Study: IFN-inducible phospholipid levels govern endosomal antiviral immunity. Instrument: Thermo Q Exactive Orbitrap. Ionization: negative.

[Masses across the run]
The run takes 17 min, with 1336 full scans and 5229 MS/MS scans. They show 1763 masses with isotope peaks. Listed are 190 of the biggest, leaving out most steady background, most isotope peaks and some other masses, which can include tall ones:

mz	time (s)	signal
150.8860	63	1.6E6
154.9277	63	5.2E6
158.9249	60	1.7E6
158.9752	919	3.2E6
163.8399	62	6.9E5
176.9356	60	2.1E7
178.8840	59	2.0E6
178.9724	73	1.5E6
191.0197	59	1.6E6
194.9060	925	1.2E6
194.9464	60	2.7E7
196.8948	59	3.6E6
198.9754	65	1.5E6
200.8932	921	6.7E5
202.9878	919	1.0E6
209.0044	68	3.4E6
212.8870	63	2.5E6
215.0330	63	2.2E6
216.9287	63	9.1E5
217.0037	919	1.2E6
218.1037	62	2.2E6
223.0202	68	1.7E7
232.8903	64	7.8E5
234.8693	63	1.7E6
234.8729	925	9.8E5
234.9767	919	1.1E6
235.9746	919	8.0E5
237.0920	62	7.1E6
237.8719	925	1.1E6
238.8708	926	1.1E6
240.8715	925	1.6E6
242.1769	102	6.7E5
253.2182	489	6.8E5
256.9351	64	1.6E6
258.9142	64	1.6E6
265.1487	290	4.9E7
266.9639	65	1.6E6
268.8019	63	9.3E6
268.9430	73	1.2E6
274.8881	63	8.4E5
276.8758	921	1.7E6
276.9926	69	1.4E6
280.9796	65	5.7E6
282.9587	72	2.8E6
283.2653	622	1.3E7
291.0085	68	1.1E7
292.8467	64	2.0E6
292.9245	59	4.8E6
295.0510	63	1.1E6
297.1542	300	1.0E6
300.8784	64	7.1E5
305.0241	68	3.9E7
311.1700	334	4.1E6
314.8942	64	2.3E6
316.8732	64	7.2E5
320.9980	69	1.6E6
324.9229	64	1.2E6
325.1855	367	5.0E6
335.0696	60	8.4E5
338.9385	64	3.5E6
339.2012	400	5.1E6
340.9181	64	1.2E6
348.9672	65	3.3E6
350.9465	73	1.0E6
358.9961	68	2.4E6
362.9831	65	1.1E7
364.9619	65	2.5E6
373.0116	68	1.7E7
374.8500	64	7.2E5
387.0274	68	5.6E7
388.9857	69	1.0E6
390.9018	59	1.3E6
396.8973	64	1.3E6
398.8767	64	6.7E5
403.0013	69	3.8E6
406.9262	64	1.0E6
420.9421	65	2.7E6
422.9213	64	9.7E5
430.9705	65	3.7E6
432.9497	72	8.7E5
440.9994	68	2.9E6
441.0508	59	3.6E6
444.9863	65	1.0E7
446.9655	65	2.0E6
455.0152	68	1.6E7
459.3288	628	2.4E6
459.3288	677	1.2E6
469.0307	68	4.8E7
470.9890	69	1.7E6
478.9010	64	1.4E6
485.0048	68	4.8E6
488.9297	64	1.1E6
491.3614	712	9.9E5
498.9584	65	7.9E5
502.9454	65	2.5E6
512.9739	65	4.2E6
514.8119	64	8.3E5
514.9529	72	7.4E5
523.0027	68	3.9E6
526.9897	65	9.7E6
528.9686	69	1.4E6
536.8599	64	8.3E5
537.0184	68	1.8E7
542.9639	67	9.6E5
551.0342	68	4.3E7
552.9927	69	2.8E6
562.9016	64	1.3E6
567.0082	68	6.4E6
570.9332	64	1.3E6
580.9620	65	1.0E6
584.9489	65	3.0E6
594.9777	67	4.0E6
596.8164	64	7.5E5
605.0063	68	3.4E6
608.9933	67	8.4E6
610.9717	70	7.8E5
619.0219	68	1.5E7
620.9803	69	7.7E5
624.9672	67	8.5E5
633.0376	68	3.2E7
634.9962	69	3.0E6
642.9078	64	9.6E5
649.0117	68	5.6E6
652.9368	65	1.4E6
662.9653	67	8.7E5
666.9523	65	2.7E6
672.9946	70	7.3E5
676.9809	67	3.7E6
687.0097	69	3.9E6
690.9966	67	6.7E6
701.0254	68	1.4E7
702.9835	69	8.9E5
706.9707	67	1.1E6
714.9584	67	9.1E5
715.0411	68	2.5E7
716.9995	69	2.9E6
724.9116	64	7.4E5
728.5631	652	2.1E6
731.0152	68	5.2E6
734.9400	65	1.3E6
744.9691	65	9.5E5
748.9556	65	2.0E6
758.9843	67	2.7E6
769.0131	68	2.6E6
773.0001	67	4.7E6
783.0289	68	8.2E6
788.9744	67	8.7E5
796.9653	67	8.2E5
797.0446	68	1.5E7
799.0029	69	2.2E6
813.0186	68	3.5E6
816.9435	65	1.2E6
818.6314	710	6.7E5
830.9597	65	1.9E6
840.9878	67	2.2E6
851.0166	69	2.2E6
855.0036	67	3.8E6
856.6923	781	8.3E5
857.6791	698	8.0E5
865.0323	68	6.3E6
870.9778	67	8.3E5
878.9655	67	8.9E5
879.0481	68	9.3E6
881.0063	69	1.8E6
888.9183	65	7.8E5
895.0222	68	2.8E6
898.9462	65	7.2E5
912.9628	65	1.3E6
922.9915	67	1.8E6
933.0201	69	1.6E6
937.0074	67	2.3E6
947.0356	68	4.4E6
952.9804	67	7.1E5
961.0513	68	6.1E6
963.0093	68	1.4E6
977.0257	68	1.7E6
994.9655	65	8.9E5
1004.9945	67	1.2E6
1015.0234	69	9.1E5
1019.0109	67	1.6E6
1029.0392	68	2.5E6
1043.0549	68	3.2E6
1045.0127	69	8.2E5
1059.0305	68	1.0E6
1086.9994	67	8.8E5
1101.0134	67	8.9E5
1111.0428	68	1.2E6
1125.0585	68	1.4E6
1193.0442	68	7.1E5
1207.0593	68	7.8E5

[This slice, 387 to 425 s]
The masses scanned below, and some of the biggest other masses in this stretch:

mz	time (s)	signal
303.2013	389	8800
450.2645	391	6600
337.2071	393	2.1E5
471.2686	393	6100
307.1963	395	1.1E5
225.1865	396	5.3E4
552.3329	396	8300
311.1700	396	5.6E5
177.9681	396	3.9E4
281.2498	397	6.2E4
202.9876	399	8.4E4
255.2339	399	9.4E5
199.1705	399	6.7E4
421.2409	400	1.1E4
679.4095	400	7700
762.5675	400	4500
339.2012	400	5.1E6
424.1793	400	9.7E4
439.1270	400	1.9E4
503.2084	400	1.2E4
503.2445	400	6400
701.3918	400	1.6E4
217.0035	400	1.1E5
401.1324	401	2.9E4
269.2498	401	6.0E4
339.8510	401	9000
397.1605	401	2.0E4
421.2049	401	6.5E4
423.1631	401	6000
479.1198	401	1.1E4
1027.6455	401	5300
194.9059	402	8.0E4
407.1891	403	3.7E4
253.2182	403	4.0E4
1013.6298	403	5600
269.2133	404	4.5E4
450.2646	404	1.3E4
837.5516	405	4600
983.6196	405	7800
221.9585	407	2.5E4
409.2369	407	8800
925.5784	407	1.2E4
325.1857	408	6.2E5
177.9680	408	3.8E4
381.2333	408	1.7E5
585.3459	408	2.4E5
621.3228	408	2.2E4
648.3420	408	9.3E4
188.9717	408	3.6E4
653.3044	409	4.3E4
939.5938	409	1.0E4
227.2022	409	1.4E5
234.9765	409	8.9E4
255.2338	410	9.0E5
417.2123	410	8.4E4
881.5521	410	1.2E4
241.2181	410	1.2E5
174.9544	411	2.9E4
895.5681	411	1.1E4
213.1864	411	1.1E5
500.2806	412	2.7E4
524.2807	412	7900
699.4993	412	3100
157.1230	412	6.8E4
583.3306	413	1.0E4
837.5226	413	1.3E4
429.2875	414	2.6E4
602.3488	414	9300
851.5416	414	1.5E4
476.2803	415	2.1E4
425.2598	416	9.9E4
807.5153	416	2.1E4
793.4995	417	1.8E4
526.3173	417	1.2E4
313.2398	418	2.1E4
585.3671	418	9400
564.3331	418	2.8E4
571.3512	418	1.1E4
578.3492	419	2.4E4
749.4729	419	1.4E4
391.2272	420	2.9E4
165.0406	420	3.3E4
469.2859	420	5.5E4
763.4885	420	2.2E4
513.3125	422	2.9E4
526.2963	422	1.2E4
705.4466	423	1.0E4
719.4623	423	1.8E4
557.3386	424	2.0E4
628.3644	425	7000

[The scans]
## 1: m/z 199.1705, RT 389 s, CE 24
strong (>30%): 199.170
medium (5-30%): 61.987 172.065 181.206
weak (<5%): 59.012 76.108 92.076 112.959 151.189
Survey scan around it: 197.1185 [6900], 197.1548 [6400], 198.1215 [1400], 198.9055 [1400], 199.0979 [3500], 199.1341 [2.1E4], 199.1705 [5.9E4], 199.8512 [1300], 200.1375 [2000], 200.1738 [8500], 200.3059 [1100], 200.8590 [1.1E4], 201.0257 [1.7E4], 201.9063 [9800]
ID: Tentative composition C12H23O2-.

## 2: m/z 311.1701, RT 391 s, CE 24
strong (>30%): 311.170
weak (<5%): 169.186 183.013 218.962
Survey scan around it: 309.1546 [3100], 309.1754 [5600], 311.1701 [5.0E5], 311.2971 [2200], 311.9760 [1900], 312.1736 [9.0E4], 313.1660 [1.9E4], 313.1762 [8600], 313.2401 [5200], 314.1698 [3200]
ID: Tentative composition C17H27O3S-. This scan alone may not settle the call.

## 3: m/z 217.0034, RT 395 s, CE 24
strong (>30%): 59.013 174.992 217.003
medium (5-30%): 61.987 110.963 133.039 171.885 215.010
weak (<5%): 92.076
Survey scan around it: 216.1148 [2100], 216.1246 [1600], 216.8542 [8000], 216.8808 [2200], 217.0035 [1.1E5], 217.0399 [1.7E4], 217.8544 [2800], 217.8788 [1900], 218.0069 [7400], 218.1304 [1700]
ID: Neutral losses: C2H2O to 174.992. Formula candidates: C4H11O6P2-, score 0.58. The first would be C4H12O6P2 as [M-H]-. If C4H11O6P2-: peaks explained: 174.992 C2H9O5P2-, 59.013 C2H3O2-. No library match.

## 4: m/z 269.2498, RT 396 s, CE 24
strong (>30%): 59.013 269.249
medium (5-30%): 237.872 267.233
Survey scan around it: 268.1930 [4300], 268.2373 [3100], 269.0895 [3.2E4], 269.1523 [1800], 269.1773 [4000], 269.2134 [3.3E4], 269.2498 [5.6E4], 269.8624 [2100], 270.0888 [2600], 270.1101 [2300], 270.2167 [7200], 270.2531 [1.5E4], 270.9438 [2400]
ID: Ion C17H33O2-, likely [M-H]- of C17H34O2; structure open. Confidence 0.97.
Chance of each structure for C17H34O2 [M-H]-:
0.09 17-hydroxyheptadecanal, O=CCCCCCCCCCCCCCCCCO
0.05 heptadec-8-ene-1,2-diol, CCCCCCCCC=CCCCCCC(O)CO
0.86 other
Assigned peaks:
m/z 269.249 precursor
m/z 59.013 C2H3O2-

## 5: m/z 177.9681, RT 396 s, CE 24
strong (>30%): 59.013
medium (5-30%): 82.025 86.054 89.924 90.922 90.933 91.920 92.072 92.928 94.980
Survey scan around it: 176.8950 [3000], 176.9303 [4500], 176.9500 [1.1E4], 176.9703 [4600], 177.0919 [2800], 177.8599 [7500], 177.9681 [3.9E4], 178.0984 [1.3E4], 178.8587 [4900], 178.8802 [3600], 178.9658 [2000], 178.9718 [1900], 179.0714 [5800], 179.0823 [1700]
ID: Likely inorganic or metal-containing ion. Confidence 0.80.

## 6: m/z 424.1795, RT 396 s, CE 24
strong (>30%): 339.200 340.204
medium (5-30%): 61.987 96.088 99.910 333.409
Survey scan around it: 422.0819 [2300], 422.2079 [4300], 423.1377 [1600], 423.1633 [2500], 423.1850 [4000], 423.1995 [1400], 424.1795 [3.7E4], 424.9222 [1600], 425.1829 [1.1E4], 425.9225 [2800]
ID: Formula: undetermined. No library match.

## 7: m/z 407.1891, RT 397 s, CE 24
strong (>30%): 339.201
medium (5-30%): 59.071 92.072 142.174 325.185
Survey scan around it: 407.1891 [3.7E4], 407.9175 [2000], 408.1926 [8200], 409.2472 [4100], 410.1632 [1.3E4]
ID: Formula: undetermined. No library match.

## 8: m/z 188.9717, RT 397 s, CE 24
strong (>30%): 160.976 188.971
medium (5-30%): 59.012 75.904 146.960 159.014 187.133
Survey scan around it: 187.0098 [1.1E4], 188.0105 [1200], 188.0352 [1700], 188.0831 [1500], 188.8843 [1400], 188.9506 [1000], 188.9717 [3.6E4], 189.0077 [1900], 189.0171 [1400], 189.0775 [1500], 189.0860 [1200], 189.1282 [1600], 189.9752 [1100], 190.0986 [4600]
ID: Neutral losses: CO to 160.976. Formula: undetermined. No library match.

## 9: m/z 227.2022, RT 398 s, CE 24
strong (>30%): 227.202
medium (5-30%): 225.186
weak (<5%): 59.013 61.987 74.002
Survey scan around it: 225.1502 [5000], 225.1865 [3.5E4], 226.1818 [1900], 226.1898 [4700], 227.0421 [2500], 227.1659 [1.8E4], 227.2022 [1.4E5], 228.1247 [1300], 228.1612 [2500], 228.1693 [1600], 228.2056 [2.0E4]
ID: Ion formula C14H27O2-; adduct and structure open. This scan alone may not settle the call.

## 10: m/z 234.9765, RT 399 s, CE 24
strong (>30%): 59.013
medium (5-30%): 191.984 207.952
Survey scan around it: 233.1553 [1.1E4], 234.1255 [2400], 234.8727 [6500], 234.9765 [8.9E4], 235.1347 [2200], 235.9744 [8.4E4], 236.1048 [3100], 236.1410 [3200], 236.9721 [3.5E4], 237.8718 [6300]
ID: Formula candidates: C6H4ClN2O6-, score 0.44. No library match.

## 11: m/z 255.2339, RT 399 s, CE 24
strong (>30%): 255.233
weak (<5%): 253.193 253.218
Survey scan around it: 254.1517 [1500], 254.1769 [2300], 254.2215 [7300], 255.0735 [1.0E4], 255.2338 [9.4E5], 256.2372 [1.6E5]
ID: Ion formula C16H31O2-; adduct and structure open. This scan alone may not settle the call.

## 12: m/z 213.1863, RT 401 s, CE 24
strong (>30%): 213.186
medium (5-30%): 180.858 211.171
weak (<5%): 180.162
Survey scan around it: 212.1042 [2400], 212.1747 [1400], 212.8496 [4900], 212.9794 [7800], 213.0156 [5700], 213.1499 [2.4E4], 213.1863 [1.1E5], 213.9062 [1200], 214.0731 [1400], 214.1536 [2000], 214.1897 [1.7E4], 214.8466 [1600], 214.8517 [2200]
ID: Tentative composition C13H25O2-.

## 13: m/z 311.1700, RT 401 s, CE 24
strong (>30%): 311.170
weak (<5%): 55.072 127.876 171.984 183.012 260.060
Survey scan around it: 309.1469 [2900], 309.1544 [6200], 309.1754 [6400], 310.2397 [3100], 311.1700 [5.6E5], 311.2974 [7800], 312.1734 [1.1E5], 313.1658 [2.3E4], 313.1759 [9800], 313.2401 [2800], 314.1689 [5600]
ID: Tentative composition C17H27O3S-. This scan alone may not settle the call.

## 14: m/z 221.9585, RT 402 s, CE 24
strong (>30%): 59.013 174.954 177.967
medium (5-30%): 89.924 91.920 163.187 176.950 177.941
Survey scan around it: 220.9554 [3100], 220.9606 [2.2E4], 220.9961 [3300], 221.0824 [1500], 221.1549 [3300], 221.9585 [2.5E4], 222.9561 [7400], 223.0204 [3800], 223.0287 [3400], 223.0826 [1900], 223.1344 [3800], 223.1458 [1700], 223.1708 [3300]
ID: Likely inorganic or metal-containing ion. Confidence 0.80.

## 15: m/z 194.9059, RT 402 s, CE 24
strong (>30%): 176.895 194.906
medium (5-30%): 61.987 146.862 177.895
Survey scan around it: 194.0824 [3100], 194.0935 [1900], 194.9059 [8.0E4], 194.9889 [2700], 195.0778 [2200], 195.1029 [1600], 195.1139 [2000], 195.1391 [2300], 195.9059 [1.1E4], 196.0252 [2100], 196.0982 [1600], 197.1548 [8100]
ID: Likely inorganic or metal-containing ion. Confidence 0.80.

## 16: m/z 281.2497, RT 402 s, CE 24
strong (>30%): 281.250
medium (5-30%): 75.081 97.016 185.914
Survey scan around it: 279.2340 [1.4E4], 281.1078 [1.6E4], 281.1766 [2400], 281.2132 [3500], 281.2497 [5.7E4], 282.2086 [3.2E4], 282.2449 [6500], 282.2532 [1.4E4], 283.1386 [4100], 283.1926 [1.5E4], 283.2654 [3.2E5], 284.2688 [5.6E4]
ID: Tentative composition C18H33O2-. This scan alone may not settle the call.

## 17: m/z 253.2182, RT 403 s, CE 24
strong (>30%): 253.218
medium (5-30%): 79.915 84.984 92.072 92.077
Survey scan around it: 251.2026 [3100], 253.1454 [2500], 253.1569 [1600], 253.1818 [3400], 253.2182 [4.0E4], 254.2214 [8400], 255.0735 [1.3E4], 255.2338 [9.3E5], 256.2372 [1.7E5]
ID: Tentative composition C16H29O2-. This scan alone may not settle the call.

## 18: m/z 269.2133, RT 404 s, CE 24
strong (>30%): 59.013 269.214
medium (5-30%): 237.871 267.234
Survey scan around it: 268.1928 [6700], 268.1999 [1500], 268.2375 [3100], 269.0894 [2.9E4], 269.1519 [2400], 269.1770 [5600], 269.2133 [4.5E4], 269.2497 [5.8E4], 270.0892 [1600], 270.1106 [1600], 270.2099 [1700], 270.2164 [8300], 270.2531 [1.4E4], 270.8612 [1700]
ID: Tentative composition C16H29O3-. This scan alone may not settle the call. Confidence 0.70. The spectrum may be mixed.
Assigned peaks:
m/z 269.214 precursor
m/z 59.013 C2H3O2-

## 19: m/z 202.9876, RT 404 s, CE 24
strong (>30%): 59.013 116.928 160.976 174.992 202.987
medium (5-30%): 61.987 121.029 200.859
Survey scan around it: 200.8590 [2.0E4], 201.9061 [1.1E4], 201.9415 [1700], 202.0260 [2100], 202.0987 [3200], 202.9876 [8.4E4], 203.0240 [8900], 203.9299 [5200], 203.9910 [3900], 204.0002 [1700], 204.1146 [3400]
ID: Neutral losses: CO to 174.992, C2H2O to 160.976. Formula: undetermined. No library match.

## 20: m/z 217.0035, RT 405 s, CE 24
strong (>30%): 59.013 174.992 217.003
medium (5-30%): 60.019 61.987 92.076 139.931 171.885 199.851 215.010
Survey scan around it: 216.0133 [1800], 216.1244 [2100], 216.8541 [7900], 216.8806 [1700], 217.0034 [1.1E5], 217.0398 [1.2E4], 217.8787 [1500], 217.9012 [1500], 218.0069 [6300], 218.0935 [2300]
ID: Neutral losses: C2H2O to 174.992. Formula candidates: C5H5N4O4S-, score 0.52; C4H11O6P2-, score 0.29. The first would be C5H6N4O4S as [M-H]-. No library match.

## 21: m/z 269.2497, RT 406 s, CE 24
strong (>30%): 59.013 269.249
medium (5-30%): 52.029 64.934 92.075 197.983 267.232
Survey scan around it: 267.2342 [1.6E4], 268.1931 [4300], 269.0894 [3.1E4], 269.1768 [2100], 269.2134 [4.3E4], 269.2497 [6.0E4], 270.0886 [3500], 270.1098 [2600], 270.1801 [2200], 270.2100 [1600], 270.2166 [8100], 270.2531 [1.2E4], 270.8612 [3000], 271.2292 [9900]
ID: Ion C17H33O2-, likely [M-H]- of C17H34O2; structure open. The spectrum may be mixed.

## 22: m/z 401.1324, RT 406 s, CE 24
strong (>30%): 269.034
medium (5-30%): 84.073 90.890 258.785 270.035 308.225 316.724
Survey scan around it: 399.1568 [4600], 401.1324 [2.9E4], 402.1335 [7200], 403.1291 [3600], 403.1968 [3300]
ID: Formula candidates: C27H17N2O2-, score 0.09. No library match.

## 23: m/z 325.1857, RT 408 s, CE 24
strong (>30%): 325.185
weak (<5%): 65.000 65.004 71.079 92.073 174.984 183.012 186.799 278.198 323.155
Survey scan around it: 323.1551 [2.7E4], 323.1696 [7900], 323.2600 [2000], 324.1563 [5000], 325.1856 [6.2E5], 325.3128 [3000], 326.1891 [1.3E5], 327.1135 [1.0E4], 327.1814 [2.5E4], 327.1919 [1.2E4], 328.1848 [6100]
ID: Tentative composition C18H29O3S-. This scan alone may not settle the call.

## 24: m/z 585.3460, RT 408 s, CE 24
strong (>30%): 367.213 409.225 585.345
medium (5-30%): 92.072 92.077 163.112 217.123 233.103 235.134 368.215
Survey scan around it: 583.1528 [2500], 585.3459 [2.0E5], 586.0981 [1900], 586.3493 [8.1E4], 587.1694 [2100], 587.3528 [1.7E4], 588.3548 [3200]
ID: Ion C34H49O8-, likely [M-H]- of C34H50O8; structure open. Confidence 0.96.
Chance of each structure for C34H50O8 [M-H]-:
0.26 Cc1cc(CCC(=O)OCCOCCOCCOC(=O)CCc2cc(C)c(O)c(C(C)(C)C)c2)cc(C(C)(C)C)c1O
0.10 CCCCc1cc(CCC(=O)OCCOCCOCCOC(=O)CCc2cc(C)c(O)c(CCCC)c2)cc(C)c1O
0.64 other
Assigned peaks:
m/z 585.345 precursor
m/z 409.225 C22H33O7-
m/z 367.213 C20H31O6-
m/z 235.134 C14H19O3-
m/z 233.103 C10H17O6-
m/z 217.123 C14H17O2-
m/z 163.112 C11H15O-

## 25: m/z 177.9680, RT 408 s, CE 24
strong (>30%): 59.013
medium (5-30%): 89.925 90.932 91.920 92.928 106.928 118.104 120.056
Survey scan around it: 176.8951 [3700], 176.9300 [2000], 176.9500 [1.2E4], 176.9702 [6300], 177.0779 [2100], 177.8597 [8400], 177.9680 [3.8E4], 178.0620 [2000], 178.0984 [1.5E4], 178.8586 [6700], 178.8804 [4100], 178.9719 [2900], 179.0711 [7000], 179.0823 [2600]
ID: Likely inorganic or metal-containing ion. Confidence 0.80.

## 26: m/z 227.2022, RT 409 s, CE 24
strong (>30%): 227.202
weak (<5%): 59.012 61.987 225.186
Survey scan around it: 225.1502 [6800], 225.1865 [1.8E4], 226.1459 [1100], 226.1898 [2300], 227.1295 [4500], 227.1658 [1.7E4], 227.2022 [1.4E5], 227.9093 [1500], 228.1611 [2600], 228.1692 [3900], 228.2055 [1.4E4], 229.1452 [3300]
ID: Ion formula C14H27O2-; adduct and structure open. This scan alone may not settle the call.

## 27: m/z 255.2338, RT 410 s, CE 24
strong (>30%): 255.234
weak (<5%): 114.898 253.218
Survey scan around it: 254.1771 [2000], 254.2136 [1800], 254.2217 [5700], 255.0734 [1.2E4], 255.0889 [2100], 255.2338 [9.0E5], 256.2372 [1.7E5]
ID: Ion formula C16H31O2-; adduct and structure open. This scan alone may not settle the call.

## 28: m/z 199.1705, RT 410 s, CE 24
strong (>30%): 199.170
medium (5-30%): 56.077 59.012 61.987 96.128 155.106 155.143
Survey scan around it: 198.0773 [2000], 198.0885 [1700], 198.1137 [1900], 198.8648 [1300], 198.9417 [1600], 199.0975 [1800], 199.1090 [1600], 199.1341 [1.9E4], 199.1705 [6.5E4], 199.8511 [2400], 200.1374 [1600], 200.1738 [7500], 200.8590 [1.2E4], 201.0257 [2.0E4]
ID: Tentative composition C12H23O2-.

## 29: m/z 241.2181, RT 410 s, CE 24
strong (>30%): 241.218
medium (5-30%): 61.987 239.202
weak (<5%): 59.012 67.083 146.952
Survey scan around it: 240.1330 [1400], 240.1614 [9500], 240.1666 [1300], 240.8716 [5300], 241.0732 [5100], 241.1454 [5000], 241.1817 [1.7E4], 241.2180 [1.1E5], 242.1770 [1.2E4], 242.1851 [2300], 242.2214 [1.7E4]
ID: Tentative composition C15H29O2-.

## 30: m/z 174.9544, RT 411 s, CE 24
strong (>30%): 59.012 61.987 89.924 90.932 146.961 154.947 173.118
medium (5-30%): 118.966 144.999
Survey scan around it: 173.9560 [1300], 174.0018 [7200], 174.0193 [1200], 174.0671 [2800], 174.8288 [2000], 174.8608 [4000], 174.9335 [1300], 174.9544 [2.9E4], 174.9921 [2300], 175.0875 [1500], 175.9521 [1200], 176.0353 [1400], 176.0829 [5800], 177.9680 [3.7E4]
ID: Likely inorganic or metal-containing ion. Confidence 0.80.

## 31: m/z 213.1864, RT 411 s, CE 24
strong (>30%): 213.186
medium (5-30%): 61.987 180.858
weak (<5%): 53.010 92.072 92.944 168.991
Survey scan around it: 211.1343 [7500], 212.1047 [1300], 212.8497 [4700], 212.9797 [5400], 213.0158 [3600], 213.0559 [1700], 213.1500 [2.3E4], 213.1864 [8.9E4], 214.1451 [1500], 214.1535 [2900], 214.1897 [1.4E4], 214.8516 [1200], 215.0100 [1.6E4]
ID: Tentative composition C13H25O2-. This scan alone may not settle the call.

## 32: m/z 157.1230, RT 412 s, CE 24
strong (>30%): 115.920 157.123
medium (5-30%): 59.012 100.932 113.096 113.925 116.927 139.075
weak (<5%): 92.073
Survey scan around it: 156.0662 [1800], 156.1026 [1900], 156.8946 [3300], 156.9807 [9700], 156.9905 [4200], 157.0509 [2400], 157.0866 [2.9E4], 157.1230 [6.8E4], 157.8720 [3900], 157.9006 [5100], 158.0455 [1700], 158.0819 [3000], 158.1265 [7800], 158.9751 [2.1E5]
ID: Tentative composition C9H17O2-. Much of the strong signal is not assigned to this ion.

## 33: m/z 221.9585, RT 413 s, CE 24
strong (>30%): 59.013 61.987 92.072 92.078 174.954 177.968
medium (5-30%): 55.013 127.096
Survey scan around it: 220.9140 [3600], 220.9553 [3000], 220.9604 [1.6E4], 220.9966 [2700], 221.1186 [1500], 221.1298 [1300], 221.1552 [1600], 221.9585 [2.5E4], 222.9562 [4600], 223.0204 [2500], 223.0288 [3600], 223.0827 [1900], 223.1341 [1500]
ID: Likely inorganic or metal-containing ion. Confidence 0.80.

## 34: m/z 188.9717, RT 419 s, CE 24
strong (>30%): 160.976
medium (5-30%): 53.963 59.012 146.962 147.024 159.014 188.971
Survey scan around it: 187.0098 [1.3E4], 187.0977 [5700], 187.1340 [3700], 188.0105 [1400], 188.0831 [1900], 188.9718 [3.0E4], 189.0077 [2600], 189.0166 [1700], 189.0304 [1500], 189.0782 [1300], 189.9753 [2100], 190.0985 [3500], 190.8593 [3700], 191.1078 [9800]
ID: Neutral losses: CO to 160.976, C2H2O to 146.962. Formula: undetermined. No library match.

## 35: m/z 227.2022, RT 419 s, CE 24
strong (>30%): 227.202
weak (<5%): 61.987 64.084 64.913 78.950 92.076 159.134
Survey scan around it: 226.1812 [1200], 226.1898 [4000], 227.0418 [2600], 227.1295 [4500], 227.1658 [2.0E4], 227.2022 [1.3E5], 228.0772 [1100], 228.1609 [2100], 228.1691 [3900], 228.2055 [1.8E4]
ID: Tentative composition C14H27O2-.

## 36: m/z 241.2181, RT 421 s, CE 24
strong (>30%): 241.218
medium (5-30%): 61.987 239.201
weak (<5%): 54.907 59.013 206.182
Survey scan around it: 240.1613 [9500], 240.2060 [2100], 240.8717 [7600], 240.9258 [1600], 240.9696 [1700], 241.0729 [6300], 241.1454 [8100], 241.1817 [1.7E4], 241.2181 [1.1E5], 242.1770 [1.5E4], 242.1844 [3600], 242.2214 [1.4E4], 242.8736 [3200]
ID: Tentative composition C15H29O2-.

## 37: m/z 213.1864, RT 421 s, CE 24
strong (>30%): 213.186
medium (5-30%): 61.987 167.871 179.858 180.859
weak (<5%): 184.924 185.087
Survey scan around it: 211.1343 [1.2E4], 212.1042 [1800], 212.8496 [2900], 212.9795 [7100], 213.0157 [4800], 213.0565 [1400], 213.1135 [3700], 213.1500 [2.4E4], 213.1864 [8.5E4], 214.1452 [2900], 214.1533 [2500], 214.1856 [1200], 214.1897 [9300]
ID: Tentative composition C13H25O2-.

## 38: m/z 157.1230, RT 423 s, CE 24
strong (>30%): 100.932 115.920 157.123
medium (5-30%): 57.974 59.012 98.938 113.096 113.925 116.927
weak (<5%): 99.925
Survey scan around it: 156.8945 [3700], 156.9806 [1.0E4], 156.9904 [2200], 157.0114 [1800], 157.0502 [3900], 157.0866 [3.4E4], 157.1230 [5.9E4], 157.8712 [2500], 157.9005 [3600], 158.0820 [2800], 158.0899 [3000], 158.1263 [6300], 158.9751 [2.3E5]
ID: Tentative composition C9H17O2-. Much of the strong signal is not assigned to this ion. The spectrum may be mixed.

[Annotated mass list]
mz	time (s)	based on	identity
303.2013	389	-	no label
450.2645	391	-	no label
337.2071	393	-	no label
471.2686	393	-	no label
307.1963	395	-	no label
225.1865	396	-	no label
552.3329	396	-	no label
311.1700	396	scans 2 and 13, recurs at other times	tentatively C17H27O3S- (perhaps background, or a peak's tail)
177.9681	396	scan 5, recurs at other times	probably an inorganic or metal-containing ion (perhaps background, or a peak's tail)
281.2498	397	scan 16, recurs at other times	tentatively C18H33O2- (perhaps background, or a peak's tail)
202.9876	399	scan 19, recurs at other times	no label (perhaps background, or a peak's tail)
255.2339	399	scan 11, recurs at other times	probably C16H31O2- (perhaps background, or a peak's tail)
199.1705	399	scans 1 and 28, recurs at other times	tentatively C12H23O2- (perhaps background, or a peak's tail)
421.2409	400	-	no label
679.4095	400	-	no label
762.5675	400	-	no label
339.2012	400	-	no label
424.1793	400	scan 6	no label
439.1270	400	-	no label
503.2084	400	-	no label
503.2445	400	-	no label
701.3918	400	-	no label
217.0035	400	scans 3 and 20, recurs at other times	no label (perhaps background, or a peak's tail)
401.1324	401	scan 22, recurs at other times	no label (perhaps background, or a peak's tail)
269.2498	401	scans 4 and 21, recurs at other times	probably C17H34O2 [M-H]- (perhaps background, or a peak's tail)
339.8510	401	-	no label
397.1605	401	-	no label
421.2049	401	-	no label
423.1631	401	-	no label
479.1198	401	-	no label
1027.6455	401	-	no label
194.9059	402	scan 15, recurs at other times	probably an inorganic or metal-containing ion (perhaps background, or a peak's tail)
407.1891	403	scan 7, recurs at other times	no label (perhaps background, or a peak's tail)
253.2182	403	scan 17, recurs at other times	tentatively C16H29O2- (perhaps background, or a peak's tail)
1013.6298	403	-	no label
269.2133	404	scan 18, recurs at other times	tentatively C16H29O3- (the spectrum may be mixed) (perhaps background, or a peak's tail)
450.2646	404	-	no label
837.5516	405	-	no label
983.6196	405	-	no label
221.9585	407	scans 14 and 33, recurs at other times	probably an inorganic or metal-containing ion (perhaps background, or a peak's tail)
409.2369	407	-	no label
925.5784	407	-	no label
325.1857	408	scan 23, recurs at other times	tentatively C18H29O3S- (perhaps background, or a peak's tail)
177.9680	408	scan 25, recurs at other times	probably an inorganic or metal-containing ion (perhaps background, or a peak's tail)
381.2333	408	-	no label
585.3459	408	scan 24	probably C34H50O8 [M-H]-
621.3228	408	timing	probably [M+Cl]- of the molecule that gives 585.3459 (C34H50O8)
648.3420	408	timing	probably [M+NO3]- of the molecule that gives 585.3459 (C34H50O8)
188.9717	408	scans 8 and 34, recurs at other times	no label (perhaps background, or a peak's tail)
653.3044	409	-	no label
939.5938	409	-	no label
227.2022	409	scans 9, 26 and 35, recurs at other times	probably C14H27O2- (perhaps background, or a peak's tail)
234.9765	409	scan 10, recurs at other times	no label (perhaps background, or a peak's tail)
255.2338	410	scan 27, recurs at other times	probably C16H31O2- (perhaps background, or a peak's tail)
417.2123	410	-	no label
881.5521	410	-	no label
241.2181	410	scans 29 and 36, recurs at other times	tentatively C15H29O2- (perhaps background, or a peak's tail)
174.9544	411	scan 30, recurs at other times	probably an inorganic or metal-containing ion (perhaps background, or a peak's tail)
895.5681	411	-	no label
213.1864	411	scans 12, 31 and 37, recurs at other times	tentatively C13H25O2- (perhaps background, or a peak's tail)
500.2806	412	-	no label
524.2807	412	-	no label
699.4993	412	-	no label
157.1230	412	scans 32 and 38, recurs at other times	tentatively C9H17O2- (the spectrum may be mixed) (perhaps background, or a peak's tail)
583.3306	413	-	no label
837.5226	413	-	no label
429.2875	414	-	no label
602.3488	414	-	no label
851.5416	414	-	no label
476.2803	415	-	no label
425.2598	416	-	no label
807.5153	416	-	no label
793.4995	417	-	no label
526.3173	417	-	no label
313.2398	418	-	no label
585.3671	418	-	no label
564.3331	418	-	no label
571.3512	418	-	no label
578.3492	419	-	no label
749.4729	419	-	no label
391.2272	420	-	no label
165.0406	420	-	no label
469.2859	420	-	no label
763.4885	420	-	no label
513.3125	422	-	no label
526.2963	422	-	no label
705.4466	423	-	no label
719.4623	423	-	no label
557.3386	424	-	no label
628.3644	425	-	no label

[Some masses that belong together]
- At 408 s, 3 masses probably come from one molecule, C34H50O8: 585.3459 [M-H]-, 621.3228 [M+Cl]- and 648.3420 [M+NO3]-.